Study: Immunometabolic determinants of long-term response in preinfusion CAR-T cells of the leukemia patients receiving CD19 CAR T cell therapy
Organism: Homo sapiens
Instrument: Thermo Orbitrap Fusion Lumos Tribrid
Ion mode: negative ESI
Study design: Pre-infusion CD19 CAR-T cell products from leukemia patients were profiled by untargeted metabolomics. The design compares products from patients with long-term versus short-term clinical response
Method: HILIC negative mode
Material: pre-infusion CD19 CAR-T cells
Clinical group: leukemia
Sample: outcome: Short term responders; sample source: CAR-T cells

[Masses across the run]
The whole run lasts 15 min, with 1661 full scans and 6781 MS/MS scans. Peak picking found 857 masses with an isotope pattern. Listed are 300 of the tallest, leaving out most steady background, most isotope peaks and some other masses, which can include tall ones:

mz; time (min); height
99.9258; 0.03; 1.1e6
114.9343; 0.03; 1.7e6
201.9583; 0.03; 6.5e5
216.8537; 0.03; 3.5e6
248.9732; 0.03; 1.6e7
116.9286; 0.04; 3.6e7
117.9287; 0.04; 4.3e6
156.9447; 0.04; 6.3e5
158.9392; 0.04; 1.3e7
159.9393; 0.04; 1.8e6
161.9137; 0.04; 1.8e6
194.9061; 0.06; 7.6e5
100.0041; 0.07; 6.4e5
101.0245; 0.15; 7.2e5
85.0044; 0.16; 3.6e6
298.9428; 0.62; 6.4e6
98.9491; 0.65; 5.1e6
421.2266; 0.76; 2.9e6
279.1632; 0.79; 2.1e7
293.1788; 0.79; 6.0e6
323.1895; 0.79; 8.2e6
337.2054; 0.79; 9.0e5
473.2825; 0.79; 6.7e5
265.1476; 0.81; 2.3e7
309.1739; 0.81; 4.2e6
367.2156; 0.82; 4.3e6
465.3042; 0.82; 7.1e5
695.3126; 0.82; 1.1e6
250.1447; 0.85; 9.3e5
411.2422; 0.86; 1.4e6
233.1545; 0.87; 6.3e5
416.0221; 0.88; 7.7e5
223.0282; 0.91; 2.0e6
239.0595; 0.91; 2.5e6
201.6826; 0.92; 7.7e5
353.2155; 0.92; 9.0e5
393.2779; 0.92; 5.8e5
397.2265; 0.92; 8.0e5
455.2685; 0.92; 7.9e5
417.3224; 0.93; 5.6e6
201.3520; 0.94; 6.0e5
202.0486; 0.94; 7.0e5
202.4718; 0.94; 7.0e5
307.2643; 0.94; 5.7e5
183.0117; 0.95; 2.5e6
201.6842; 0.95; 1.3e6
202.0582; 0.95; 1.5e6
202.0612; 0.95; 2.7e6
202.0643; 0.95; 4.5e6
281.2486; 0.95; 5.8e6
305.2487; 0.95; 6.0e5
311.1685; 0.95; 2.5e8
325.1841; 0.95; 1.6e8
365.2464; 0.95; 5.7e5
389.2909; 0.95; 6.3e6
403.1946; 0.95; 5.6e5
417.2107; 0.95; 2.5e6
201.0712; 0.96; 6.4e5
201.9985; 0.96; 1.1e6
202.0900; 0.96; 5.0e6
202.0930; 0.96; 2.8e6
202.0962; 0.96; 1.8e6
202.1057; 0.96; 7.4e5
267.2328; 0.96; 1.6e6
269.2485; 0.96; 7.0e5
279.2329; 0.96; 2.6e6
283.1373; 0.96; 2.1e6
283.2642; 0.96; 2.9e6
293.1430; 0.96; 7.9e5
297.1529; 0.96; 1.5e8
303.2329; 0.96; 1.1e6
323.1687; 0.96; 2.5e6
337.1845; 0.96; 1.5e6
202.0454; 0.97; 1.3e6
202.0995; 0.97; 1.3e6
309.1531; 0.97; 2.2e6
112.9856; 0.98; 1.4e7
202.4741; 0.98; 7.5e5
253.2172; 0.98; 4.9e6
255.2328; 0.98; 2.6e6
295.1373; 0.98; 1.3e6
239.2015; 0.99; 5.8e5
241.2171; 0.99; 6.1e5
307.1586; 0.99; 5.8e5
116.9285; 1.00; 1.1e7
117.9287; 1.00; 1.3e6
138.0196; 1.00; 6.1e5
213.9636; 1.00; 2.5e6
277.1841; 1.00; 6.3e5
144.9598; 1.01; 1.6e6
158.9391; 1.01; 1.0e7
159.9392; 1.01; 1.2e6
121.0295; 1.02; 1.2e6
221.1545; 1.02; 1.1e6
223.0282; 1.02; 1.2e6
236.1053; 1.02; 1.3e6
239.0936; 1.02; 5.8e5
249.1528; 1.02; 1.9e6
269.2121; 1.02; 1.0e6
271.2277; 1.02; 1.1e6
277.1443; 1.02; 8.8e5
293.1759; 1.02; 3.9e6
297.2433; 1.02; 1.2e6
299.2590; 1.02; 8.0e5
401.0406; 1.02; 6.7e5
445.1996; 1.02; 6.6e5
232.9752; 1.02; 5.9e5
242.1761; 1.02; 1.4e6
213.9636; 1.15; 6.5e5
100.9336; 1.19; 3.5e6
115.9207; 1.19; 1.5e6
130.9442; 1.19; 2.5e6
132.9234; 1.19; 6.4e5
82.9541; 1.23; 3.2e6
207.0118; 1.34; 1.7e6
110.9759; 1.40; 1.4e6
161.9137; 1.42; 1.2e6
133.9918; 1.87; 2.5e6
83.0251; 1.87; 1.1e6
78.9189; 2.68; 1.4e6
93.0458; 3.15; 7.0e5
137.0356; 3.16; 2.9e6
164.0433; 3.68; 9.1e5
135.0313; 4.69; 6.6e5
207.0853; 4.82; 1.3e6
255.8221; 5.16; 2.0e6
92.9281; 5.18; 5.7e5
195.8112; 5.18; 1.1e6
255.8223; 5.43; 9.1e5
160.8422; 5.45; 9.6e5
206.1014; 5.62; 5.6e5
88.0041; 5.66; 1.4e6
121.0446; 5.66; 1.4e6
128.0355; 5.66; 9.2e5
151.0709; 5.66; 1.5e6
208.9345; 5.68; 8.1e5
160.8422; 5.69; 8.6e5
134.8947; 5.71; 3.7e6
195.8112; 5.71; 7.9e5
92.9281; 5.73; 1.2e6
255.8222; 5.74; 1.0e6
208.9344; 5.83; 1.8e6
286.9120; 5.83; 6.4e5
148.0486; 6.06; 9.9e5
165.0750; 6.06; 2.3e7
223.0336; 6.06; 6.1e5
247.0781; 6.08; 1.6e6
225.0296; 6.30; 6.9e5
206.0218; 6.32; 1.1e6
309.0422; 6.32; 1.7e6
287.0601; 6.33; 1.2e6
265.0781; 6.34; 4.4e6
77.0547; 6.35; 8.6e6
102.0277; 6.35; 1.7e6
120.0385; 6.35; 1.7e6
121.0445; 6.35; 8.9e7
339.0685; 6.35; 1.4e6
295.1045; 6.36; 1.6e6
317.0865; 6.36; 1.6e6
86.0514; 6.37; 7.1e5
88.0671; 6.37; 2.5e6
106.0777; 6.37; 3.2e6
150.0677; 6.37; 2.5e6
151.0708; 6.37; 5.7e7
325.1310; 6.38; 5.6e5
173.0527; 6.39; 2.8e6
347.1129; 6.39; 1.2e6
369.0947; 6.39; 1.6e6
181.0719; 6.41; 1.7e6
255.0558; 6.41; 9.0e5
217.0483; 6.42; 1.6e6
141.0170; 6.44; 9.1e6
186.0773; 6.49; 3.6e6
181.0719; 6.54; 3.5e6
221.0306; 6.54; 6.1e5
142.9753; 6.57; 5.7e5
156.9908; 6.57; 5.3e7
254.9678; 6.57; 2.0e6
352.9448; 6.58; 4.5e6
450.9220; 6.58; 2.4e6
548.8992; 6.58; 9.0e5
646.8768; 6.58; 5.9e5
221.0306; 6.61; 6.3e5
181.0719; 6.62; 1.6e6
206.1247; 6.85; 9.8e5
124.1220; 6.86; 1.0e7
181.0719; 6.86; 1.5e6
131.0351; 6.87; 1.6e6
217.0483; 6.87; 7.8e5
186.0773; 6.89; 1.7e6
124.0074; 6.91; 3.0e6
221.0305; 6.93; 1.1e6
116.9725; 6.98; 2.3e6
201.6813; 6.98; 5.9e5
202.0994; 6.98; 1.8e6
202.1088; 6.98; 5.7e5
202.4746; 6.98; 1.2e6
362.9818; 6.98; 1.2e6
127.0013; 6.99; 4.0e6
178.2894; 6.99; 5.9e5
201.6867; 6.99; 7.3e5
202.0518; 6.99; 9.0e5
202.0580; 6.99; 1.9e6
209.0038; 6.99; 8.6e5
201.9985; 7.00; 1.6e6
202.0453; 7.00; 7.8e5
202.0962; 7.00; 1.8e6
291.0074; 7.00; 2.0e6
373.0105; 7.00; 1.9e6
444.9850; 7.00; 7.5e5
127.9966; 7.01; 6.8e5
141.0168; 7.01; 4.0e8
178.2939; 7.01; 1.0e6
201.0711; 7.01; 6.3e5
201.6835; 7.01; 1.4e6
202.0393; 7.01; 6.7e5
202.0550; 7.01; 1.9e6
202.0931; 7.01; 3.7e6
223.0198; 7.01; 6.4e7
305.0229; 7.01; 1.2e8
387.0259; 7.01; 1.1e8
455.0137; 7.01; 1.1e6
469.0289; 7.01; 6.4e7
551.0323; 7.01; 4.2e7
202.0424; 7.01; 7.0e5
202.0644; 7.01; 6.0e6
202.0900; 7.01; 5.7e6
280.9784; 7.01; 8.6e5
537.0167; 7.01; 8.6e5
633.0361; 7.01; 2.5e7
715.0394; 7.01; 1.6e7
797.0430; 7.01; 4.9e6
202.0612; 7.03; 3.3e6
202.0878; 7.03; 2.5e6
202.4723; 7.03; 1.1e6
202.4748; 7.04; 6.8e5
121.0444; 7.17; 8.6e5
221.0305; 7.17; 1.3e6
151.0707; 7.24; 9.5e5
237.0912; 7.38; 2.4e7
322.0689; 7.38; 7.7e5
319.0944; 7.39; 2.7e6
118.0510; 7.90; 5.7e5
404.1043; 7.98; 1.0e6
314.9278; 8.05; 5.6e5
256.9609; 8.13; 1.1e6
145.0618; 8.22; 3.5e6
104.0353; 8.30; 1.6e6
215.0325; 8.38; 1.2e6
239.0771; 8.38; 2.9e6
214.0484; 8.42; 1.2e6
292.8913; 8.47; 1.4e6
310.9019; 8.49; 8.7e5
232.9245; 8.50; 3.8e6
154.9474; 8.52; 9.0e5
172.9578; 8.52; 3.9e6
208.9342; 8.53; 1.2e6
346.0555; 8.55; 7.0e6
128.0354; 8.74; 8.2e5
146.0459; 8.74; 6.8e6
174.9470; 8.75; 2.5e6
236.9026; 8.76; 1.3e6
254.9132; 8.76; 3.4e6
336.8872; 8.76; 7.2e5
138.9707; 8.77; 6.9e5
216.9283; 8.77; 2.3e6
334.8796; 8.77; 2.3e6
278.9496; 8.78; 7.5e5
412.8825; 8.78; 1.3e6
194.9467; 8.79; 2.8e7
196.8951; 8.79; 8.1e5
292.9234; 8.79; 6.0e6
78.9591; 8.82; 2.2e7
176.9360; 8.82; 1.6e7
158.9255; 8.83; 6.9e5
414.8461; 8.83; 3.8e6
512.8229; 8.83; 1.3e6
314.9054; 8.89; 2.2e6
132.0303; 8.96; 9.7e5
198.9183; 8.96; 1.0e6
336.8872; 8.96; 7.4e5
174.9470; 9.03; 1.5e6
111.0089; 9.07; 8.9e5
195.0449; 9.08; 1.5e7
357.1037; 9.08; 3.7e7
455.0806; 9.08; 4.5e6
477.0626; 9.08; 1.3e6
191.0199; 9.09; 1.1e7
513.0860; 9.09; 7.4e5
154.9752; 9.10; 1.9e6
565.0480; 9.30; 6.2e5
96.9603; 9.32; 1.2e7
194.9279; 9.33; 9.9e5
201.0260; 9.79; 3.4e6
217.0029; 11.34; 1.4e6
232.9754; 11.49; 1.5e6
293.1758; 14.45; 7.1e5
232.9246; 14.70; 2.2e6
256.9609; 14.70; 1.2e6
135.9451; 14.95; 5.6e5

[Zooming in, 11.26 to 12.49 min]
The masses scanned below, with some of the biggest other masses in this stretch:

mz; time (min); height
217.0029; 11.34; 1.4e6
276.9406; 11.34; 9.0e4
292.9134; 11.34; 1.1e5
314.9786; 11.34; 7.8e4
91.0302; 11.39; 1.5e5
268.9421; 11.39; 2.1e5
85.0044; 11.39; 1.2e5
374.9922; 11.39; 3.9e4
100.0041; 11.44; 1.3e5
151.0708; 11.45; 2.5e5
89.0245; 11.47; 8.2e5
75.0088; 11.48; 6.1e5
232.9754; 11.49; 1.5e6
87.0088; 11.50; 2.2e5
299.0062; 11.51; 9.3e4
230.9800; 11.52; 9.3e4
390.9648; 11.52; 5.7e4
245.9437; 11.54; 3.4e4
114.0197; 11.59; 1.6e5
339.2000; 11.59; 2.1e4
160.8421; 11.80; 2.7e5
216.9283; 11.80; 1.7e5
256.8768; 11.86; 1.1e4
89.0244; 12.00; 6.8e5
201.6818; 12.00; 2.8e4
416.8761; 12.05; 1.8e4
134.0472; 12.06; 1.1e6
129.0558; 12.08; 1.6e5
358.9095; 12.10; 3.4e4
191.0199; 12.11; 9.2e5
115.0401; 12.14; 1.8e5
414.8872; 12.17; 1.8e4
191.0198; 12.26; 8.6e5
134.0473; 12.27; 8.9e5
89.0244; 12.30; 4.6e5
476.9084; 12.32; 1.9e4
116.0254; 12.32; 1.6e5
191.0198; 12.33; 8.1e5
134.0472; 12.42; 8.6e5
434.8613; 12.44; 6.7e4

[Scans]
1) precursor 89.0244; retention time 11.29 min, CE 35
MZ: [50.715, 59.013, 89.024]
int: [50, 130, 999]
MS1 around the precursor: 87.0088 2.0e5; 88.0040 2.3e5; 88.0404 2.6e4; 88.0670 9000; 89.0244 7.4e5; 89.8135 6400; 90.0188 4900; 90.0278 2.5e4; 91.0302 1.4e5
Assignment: Ion C3H5O3-, likely [M-H]- of C3H6O3; structure open. A better scan would help confirm this.
Peak formulas, by exact mass: 89.024 = precursor; 59.013 = C2H3O2- loss of CH2O
Structure candidates for C3H6O3 [M-H]-, most likely first: 2-methyloxirane-2,3-diol, CC1(O)OC1O (24%); Dihydroxyacetone, O=C(CO)CO (10%); cyclopropane-1,1,2-triol, OC1CC1(O)O (9%); Methoxyacetic acid, COCC(=O)O (7%); 2-(hydroxymethyl)oxiran-2-ol, OCC1(O)CO1 (4%); none of these (46%)

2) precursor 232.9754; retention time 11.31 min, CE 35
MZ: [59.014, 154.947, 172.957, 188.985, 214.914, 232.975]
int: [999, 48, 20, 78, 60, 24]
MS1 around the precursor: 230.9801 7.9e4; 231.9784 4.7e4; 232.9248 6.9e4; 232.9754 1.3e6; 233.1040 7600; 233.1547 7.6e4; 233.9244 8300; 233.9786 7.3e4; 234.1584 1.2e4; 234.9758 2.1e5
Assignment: By mass alone: 59.014 C2H3O2-. Formula candidates: C7H5O7S-, score 0.45.

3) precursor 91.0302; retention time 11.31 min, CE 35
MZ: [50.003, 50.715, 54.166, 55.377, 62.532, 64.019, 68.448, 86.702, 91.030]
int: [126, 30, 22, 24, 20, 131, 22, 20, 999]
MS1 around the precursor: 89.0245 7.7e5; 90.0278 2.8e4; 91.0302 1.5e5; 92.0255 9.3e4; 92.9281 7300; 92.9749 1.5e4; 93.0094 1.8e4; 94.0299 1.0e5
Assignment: Ion C5H3N2-, likely [M-H]- of C5H4N2; structure open.
Peak formulas, by exact mass: 91.030 = precursor; 64.019 = C4H2N- loss of HCN; 50.003 = C3N- loss of C2H3N
Structure candidates for C5H4N2 [M-H]-, most likely first: Pyrrole-2-carbonitrile, N#Cc1ccc[nH]1 (15%); 1H-pyrrole-3-carbonitrile, N#Cc1cc[nH]c1 (4%); none of these (81%)

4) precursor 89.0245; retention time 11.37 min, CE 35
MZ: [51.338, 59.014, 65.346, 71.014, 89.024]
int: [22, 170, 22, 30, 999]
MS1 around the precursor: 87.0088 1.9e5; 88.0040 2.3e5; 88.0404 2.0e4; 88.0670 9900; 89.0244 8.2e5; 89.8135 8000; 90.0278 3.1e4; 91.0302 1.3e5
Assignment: Ion C3H5O3-, likely [M-H]- of C3H6O3; structure open. Likely class: Organooxygen compounds.
Peak formulas, by exact mass: 89.024 = precursor; 71.014 = C3H3O2- loss of H2O; 59.014 = C2H3O2- loss of CH2O
Structure candidates for C3H6O3 [M-H]-, most likely first: Glyceraldehyde, O=CC(O)CO (18%); 3-hydroxypropionic acid, O=C(O)CCO (16%); Lactic acid, CC(O)C(=O)O (5%); none of these (61%)

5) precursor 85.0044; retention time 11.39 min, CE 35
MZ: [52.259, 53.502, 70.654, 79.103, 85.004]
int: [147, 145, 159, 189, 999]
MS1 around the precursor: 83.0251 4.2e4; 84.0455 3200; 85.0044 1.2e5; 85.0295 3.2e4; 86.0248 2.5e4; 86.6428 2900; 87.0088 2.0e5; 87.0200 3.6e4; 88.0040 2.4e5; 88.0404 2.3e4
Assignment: Composition C2HN2O2-; not identified further. A better scan would help confirm this.

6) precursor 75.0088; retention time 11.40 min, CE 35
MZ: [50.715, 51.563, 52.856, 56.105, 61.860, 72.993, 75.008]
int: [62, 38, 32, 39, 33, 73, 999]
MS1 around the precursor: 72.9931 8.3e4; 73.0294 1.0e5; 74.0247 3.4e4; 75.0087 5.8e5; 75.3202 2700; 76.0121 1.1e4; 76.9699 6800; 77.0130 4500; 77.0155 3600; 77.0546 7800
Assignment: Composition C2H3O3-; not identified further. A better scan would help confirm this.

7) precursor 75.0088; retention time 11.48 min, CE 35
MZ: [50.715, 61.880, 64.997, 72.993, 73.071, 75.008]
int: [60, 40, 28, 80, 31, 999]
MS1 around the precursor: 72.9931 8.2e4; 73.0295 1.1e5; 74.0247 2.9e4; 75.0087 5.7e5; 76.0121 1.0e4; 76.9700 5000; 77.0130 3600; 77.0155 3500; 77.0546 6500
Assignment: Ion C2H3O3-, likely [M-H]- of C2H4O3; structure open.

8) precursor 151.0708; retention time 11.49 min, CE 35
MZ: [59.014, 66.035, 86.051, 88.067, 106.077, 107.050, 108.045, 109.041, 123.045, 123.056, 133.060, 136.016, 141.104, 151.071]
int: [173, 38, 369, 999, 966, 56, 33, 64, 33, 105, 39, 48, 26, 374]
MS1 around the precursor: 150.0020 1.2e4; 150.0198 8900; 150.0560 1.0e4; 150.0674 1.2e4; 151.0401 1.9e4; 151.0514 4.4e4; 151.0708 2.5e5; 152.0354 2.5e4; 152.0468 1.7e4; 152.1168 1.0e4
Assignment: By mass alone: 59.014 C2H3O2-.

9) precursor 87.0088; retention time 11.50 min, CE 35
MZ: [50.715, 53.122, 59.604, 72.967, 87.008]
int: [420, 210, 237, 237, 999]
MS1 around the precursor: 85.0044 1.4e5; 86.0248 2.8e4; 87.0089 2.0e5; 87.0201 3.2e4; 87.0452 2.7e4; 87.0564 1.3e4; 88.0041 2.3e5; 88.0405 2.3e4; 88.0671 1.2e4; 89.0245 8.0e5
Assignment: Composition C3H3O3-; not identified further. A better scan would help confirm this.

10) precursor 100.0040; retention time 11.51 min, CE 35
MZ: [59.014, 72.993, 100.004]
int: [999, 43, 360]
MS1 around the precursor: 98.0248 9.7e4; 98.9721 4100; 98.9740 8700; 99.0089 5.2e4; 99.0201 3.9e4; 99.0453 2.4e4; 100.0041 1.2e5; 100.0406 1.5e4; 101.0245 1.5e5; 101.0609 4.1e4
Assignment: Ion C3H2NO3-, likely [M-H]- of C3H3NO3; structure open. Much of the strong signal is not assigned to this ion.

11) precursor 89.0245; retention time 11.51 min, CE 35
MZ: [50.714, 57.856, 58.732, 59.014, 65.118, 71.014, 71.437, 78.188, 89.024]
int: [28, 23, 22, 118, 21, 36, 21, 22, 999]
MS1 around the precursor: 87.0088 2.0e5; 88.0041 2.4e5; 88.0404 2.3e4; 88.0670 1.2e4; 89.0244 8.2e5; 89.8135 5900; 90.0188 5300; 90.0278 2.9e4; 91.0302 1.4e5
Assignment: Ion C3H5O3-, likely [M-H]- of C3H6O3; structure open. Likely class: Organooxygen compounds.
Peak formulas, by exact mass: 89.024 = precursor; 71.014 = C3H3O2- loss of H2O; 59.014 = C2H3O2- loss of CH2O
Structure candidates for C3H6O3 [M-H]-, most likely first: Glyceraldehyde, O=CC(O)CO (18%); 3-hydroxypropionic acid, O=C(O)CCO (16%); Lactic acid, CC(O)C(=O)O (5%); none of these (61%)

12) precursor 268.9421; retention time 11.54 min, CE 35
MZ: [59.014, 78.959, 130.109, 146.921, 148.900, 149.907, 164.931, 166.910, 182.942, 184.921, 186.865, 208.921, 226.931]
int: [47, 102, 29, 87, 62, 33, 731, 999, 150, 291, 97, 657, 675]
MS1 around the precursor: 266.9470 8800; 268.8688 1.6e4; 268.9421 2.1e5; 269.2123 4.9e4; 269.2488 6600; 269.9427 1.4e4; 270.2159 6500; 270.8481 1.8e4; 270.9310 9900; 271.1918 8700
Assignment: Likely inorganic or metal-containing ion.

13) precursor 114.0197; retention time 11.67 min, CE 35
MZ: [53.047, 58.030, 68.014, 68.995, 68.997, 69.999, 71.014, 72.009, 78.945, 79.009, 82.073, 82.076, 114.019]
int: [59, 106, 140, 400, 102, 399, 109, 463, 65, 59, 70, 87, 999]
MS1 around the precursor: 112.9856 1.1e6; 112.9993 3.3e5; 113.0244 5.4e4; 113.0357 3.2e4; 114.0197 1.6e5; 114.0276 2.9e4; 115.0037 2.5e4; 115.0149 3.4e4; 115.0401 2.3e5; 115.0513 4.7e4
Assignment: Composition C4H4NO3-; not identified further.

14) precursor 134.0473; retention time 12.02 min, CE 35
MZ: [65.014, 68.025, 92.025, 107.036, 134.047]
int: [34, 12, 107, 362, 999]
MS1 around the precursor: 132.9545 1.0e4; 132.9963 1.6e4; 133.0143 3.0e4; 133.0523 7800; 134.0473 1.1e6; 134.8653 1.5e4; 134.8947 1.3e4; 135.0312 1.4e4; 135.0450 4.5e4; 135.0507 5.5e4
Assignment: Putatively Adenine (C5H5N5, [M-H]-): Nc1ncnc2[nH]cnc12.
Peak formulas, by exact mass: 134.047 = precursor; 107.036 = C4H3N4- loss of HCN; 92.025 = C4H2N3- loss of CH2N2; 65.014 = C3HN2- loss of C2H3N3

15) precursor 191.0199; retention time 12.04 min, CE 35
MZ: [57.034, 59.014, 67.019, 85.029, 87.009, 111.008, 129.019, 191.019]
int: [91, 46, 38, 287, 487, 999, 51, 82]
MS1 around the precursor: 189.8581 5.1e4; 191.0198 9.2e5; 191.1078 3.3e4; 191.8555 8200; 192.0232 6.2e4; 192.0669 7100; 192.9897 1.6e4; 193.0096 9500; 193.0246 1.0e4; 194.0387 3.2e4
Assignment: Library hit: Citric acid; C6H8O7; [M-H]-; O=C(O)CC(O)(CC(=O)O)C(=O)O.
Peak formulas, by exact mass: 191.019 = precursor; 129.019 = C5H5O4- loss of CH2O3; 111.008 = C5H3O3- loss of CH4O4; 87.009 = C3H3O3-; 85.029 = C4H5O2-; 67.019 = C4H3O-; 59.014 = C2H3O2- acetate or sugar cross-ring ion; 57.034 = C3H5O-

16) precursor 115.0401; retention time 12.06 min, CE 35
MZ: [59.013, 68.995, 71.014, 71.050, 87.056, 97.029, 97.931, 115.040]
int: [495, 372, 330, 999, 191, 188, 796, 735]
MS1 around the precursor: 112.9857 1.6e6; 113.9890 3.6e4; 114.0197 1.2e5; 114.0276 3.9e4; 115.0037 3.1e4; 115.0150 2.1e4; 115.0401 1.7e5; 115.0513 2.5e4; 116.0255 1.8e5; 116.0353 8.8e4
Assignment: Composition C5H7O3-; not identified further.
Peak formulas, by exact mass: 115.040 = precursor; 97.029 = C5H5O2- loss of H2O; 71.050 = C4H7O- loss of CO2; 71.014 = C3H3O2- loss of C2H4O; 59.013 = C2H3O2- loss of C3H4O

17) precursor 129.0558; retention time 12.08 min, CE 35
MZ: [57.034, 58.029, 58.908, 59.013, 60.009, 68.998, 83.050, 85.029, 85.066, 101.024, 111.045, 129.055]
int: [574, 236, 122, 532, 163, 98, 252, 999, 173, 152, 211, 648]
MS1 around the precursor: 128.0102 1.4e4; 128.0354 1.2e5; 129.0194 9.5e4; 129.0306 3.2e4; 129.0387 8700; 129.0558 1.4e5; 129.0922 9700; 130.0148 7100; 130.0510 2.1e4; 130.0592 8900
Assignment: Composition C6H9O3-; not identified further.
Peak formulas, by exact mass: 129.055 = precursor; 111.045 = C6H7O2- loss of H2O; 101.024 = C4H5O3- loss of C2H4; 85.066 = C5H9O- loss of CO2; 85.029 = C4H5O2- loss of C2H4O; 83.050 = C5H7O- loss of CH2O2; 68.998 = C3HO2- loss of C3H8O; 59.013 = C2H3O2- loss of C4H6O; 57.034 = C3H5O- loss of C3H4O2

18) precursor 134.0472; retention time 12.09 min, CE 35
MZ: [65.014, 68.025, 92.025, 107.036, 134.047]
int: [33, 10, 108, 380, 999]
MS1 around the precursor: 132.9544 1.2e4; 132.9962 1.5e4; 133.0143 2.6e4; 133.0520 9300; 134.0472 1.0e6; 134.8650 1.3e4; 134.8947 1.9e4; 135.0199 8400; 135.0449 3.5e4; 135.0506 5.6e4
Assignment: Neutral formula C5H5N5 ([M-H]-); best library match Adenine, SMILES Nc1ncnc2[nH]cnc12.
Peak formulas, by exact mass: 134.047 = precursor; 107.036 = C4H3N4- loss of HCN; 92.025 = C4H2N3- loss of CH2N2; 65.014 = C3HN2- loss of C2H3N3

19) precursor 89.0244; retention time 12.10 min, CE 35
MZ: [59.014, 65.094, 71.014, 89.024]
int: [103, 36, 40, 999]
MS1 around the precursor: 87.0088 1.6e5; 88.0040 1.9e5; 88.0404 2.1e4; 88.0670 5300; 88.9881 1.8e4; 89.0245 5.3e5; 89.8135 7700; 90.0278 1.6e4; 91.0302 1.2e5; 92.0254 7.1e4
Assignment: Ion C3H5O3-, likely [M-H]- of C3H6O3; structure open.
Peak formulas, by exact mass: 89.024 = precursor; 71.014 = C3H3O2- loss of H2O; 59.014 = C2H3O2- loss of CH2O
Structure candidates for C3H6O3 [M-H]-, most likely first: cyclopropane-1,1,2-triol, OC1CC1(O)O (28%); 3-(hydroxymethyl)oxiran-2-ol, OCC1OC1O (11%); Dihydroxyacetone, O=C(CO)CO (10%); none of these (51%)

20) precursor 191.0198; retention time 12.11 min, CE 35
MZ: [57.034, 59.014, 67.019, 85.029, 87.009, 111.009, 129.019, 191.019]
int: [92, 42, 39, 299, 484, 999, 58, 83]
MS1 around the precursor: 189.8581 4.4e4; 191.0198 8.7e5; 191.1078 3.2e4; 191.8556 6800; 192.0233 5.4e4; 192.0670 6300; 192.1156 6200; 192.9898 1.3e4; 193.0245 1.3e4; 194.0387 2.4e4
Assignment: Putatively Citric acid (C6H8O7, [M-H]-): O=C(O)CC(O)(CC(=O)O)C(=O)O. Belongs to Organic acids and derivatives > Carboxylic acids and derivatives.
Peak formulas, by exact mass: 191.019 = precursor; 129.019 = C5H5O4- loss of CH2O3; 111.009 = C5H3O3- loss of CH4O4; 87.009 = C3H3O3-; 85.029 = C4H5O2-; 67.019 = C4H3O-; 59.014 = C2H3O2- acetate or sugar cross-ring ion; 57.034 = C3H5O-

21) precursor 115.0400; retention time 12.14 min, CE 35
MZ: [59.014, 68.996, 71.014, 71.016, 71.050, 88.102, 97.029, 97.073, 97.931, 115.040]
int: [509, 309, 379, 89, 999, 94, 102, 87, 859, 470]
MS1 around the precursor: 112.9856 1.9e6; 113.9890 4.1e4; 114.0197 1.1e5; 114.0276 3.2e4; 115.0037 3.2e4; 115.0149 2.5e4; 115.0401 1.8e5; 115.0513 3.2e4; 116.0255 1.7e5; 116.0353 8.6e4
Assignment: Composition C5H7O3-; not identified further.
Peak formulas, by exact mass: 115.040 = precursor; 97.029 = C5H5O2- loss of H2O; 71.050 = C4H7O- loss of CO2; 71.014 = C3H3O2- loss of C2H4O; 59.014 = C2H3O2- loss of C3H4O

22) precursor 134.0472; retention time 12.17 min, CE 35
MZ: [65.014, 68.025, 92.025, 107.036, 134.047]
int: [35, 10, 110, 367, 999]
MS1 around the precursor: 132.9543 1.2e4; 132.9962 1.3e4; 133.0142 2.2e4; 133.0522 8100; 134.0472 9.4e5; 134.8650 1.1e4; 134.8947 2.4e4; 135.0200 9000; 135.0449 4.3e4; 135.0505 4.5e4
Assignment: [M-H]- of C5H5N5: Adenine, Nc1nc[nH]c2ncnc1-2.
Peak formulas, by exact mass: 134.047 = precursor; 107.036 = C4H3N4- loss of HCN; 92.025 = C4H2N3- loss of CH2N2; 65.014 = C3HN2- loss of C2H3N3
Structure candidates for C5H5N5 [M-H]-, most likely first: Adenine, Nc1nc[nH]c2ncnc1-2 (95%); none of these (5%)

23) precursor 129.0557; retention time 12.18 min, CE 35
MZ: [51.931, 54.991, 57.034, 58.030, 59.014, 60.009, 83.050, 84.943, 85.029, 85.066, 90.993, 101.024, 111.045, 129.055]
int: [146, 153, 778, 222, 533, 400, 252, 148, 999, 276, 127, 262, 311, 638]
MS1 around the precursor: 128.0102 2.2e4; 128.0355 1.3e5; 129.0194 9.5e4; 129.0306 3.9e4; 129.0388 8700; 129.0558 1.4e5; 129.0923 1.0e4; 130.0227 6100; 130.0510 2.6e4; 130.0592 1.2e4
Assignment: Composition C6H9O3-; not identified further.
Peak formulas, by exact mass: 129.055 = precursor; 111.045 = C6H7O2- loss of H2O; 101.024 = C4H5O3- loss of C2H4; 85.066 = C5H9O- loss of CO2; 85.029 = C4H5O2- loss of C2H4O; 83.050 = C5H7O- loss of CH2O2; 59.014 = C2H3O2- loss of C4H6O; 57.034 = C3H5O- loss of C3H4O2

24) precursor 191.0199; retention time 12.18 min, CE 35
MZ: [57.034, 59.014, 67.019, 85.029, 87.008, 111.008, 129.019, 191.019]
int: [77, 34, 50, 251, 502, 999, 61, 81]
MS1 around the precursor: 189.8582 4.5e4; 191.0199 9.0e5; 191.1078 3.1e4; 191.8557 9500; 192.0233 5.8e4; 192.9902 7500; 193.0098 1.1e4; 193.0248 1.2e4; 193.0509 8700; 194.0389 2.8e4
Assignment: C6H8O7, seen as [M-H]-. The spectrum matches Citric acid, O=C(O)CC(O)(CC(=O)O)C(=O)O (MSI level 2). Belongs to Carboxylic acids and derivatives.
Peak formulas, by exact mass: 191.019 = precursor; 129.019 = C5H5O4- loss of CH2O3; 111.008 = C5H3O3- loss of CH4O4; 87.008 = C3H3O3-; 85.029 = C4H5O2-; 67.019 = C4H3O-; 59.014 = C2H3O2- acetate or sugar cross-ring ion; 57.034 = C3H5O-

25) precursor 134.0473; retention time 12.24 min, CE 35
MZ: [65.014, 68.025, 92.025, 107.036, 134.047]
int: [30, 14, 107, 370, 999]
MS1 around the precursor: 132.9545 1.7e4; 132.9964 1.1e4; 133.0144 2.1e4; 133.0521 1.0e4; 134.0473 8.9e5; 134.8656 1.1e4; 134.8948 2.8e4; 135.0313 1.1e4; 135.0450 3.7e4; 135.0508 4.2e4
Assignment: Putatively Adenine (C5H5N5, [M-H]-): Nc1ncnc2[nH]cnc12. Class: Imidazopyrimidines.
Peak formulas, by exact mass: 134.047 = precursor; 107.036 = C4H3N4- loss of HCN; 92.025 = C4H2N3- loss of CH2N2; 65.014 = C3HN2- loss of C2H3N3

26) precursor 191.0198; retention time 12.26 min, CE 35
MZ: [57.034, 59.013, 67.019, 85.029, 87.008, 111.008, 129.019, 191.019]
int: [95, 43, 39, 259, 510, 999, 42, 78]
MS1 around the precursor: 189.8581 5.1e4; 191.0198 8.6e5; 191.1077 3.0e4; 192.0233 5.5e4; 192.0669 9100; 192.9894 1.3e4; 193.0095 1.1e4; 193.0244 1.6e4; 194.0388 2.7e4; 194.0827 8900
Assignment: Putatively Citric acid (C6H8O7, [M-H]-): O=C(O)CC(O)(CC(=O)O)C(=O)O.
Peak formulas, by exact mass: 191.019 = precursor; 129.019 = C5H5O4- loss of CH2O3; 111.008 = C5H3O3- loss of CH4O4; 87.008 = C3H3O3-; 85.029 = C4H5O2-; 67.019 = C4H3O-; 59.013 = C2H3O2- acetate or sugar cross-ring ion; 57.034 = C3H5O-

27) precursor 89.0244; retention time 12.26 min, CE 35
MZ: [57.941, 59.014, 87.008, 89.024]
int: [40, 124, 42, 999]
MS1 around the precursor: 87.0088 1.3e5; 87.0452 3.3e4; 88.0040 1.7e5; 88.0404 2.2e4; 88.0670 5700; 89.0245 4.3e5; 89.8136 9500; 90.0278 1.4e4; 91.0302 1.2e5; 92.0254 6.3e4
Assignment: Ion C3H5O3-, likely [M-H]- of C3H6O3; structure open.
Peak formulas, by exact mass: 89.024 = precursor; 59.014 = C2H3O2- loss of CH2O

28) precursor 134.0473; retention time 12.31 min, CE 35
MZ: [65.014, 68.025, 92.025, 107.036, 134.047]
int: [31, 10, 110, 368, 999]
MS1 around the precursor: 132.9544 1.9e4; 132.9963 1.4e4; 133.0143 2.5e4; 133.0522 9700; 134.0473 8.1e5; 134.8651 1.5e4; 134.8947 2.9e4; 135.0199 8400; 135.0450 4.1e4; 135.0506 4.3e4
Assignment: Neutral formula C5H5N5 ([M-H]-); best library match Adenine, SMILES Nc1ncnc2[nH]cnc12.
Peak formulas, by exact mass: 134.047 = precursor; 107.036 = C4H3N4- loss of HCN; 92.025 = C4H2N3- loss of CH2N2; 65.014 = C3HN2- loss of C2H3N3

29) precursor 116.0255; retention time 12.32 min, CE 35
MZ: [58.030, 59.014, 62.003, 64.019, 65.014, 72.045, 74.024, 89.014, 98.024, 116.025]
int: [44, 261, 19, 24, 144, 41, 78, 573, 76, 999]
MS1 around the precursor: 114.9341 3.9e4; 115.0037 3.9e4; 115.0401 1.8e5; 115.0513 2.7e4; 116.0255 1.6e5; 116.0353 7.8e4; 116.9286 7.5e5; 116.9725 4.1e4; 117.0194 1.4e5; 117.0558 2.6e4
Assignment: Ion C6H2N3-, likely [M-H]- of C6H3N3; structure open.
Structure candidates for C6H3N3 [M-H]-, most likely first: prop-2-ene-1,1,3-tricarbonitrile, N#CC=CC(C#N)C#N (18%); 1H-pyrrole-3,4-dicarbonitrile, N#Cc1c[nH]cc1C#N (11%); 1H-pyrrole-2,4-dicarbonitrile, N#Cc1c[nH]c(C#N)c1 (3%); none of these (68%)

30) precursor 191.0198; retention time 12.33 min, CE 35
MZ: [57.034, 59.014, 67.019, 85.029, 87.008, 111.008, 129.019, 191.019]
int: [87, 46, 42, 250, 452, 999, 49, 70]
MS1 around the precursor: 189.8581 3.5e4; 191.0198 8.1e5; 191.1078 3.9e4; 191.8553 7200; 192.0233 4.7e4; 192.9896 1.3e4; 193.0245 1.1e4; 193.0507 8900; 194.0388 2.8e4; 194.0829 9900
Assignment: Citric acid, C6H8O7, [M-H]-, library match (level 2). SMILES OC(=O)CC(O)(CC(=O)O)C(=O)O.
Peak formulas, by exact mass: 191.019 = precursor; 129.019 = C5H5O4- loss of CH2O3; 111.008 = C5H3O3- loss of CH4O4; 87.008 = C3H3O3-; 85.029 = C4H5O2-; 67.019 = C4H3O-; 59.014 = C2H3O2- acetate or sugar cross-ring ion; 57.034 = C3H5O-

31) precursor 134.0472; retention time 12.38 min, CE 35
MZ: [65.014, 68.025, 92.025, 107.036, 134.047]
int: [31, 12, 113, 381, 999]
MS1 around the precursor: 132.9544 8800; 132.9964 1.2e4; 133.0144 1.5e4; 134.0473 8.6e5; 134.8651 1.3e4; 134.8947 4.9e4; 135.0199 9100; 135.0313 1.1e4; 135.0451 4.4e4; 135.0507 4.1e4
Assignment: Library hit: Adenine; C5H5N5; [M-H]-; Nc1ncnc2[nH]cnc12. Class: Organoheterocyclic compounds / Imidazopyrimidines.
Peak formulas, by exact mass: 134.047 = precursor; 107.036 = C4H3N4- loss of HCN; 92.025 = C4H2N3- loss of CH2N2; 65.014 = C3HN2- loss of C2H3N3

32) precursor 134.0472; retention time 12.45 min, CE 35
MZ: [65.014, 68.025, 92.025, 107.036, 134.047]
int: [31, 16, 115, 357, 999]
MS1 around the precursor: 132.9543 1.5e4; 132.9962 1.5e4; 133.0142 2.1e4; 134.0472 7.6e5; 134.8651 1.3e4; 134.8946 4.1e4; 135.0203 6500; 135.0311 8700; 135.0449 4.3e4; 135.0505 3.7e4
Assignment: [M-H]- of C5H5N5: Adenine, Nc1nc[nH]c2ncnc1-2.
Peak formulas, by exact mass: 134.047 = precursor; 107.036 = C4H3N4- loss of HCN; 92.025 = C4H2N3- loss of CH2N2; 65.014 = C3HN2- loss of C2H3N3
Structure candidates for C5H5N5 [M-H]-, most likely first: Adenine, Nc1nc[nH]c2ncnc1-2 (95%); none of these (5%)

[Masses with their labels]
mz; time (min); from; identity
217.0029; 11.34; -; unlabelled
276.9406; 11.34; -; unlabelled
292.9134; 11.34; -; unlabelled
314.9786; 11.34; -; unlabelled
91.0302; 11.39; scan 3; probably C5H4N2 [M-H]-
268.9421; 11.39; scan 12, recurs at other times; probably an inorganic or metal-containing ion (perhaps background, or a peak's tail)
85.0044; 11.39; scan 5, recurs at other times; probably C2HN2O2- (perhaps background, or a peak's tail)
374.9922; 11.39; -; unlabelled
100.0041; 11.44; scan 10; probably C3H3NO3 [M-H]- (the spectrum may be mixed)
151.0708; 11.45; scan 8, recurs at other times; unlabelled (perhaps background, or a peak's tail)
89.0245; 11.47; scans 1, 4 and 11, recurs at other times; probably C3H6O3 [M-H]- (perhaps background, or a peak's tail)
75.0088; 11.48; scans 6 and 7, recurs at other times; probably C2H4O3 [M-H]- (perhaps background, or a peak's tail)
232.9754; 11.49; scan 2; unlabelled
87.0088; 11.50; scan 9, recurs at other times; probably C3H3O3- (perhaps background, or a peak's tail)
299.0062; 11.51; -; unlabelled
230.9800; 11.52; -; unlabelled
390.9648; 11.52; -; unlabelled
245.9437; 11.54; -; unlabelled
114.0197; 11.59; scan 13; probably C4H4NO3-
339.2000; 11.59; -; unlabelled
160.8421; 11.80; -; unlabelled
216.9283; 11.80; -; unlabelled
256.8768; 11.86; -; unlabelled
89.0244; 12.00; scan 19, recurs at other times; probably C3H6O3 [M-H]- (perhaps background, or a peak's tail)
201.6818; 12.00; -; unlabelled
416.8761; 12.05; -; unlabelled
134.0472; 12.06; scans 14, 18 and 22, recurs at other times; putatively Adenine, C5H5N5 [M-H]- (perhaps background, or a peak's tail)
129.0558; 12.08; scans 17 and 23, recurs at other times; C6H9O3- (perhaps background, or a peak's tail)
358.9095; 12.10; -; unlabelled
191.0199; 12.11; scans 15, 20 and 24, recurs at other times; putatively Citric acid, C6H8O7 [M-H]- (perhaps background, or a peak's tail)
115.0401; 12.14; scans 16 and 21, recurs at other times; C5H7O3- (perhaps background, or a peak's tail)
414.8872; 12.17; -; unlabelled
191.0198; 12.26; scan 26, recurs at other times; putatively Citric acid, C6H8O7 [M-H]- (perhaps background, or a peak's tail)
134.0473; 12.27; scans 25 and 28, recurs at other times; putatively Adenine, C5H5N5 [M-H]- (perhaps background, or a peak's tail)
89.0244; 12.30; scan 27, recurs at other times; probably C3H6O3 [M-H]- (perhaps background, or a peak's tail)
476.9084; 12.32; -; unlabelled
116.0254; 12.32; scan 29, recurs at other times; probably C6H3N3 [M-H]- (perhaps background, or a peak's tail)
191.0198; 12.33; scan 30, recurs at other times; putatively Citric acid, C6H8O7 [M-H]- (perhaps background, or a peak's tail)
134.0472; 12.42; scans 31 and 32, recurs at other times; putatively Adenine, C5H5N5 [M-H]- (perhaps background, or a peak's tail)
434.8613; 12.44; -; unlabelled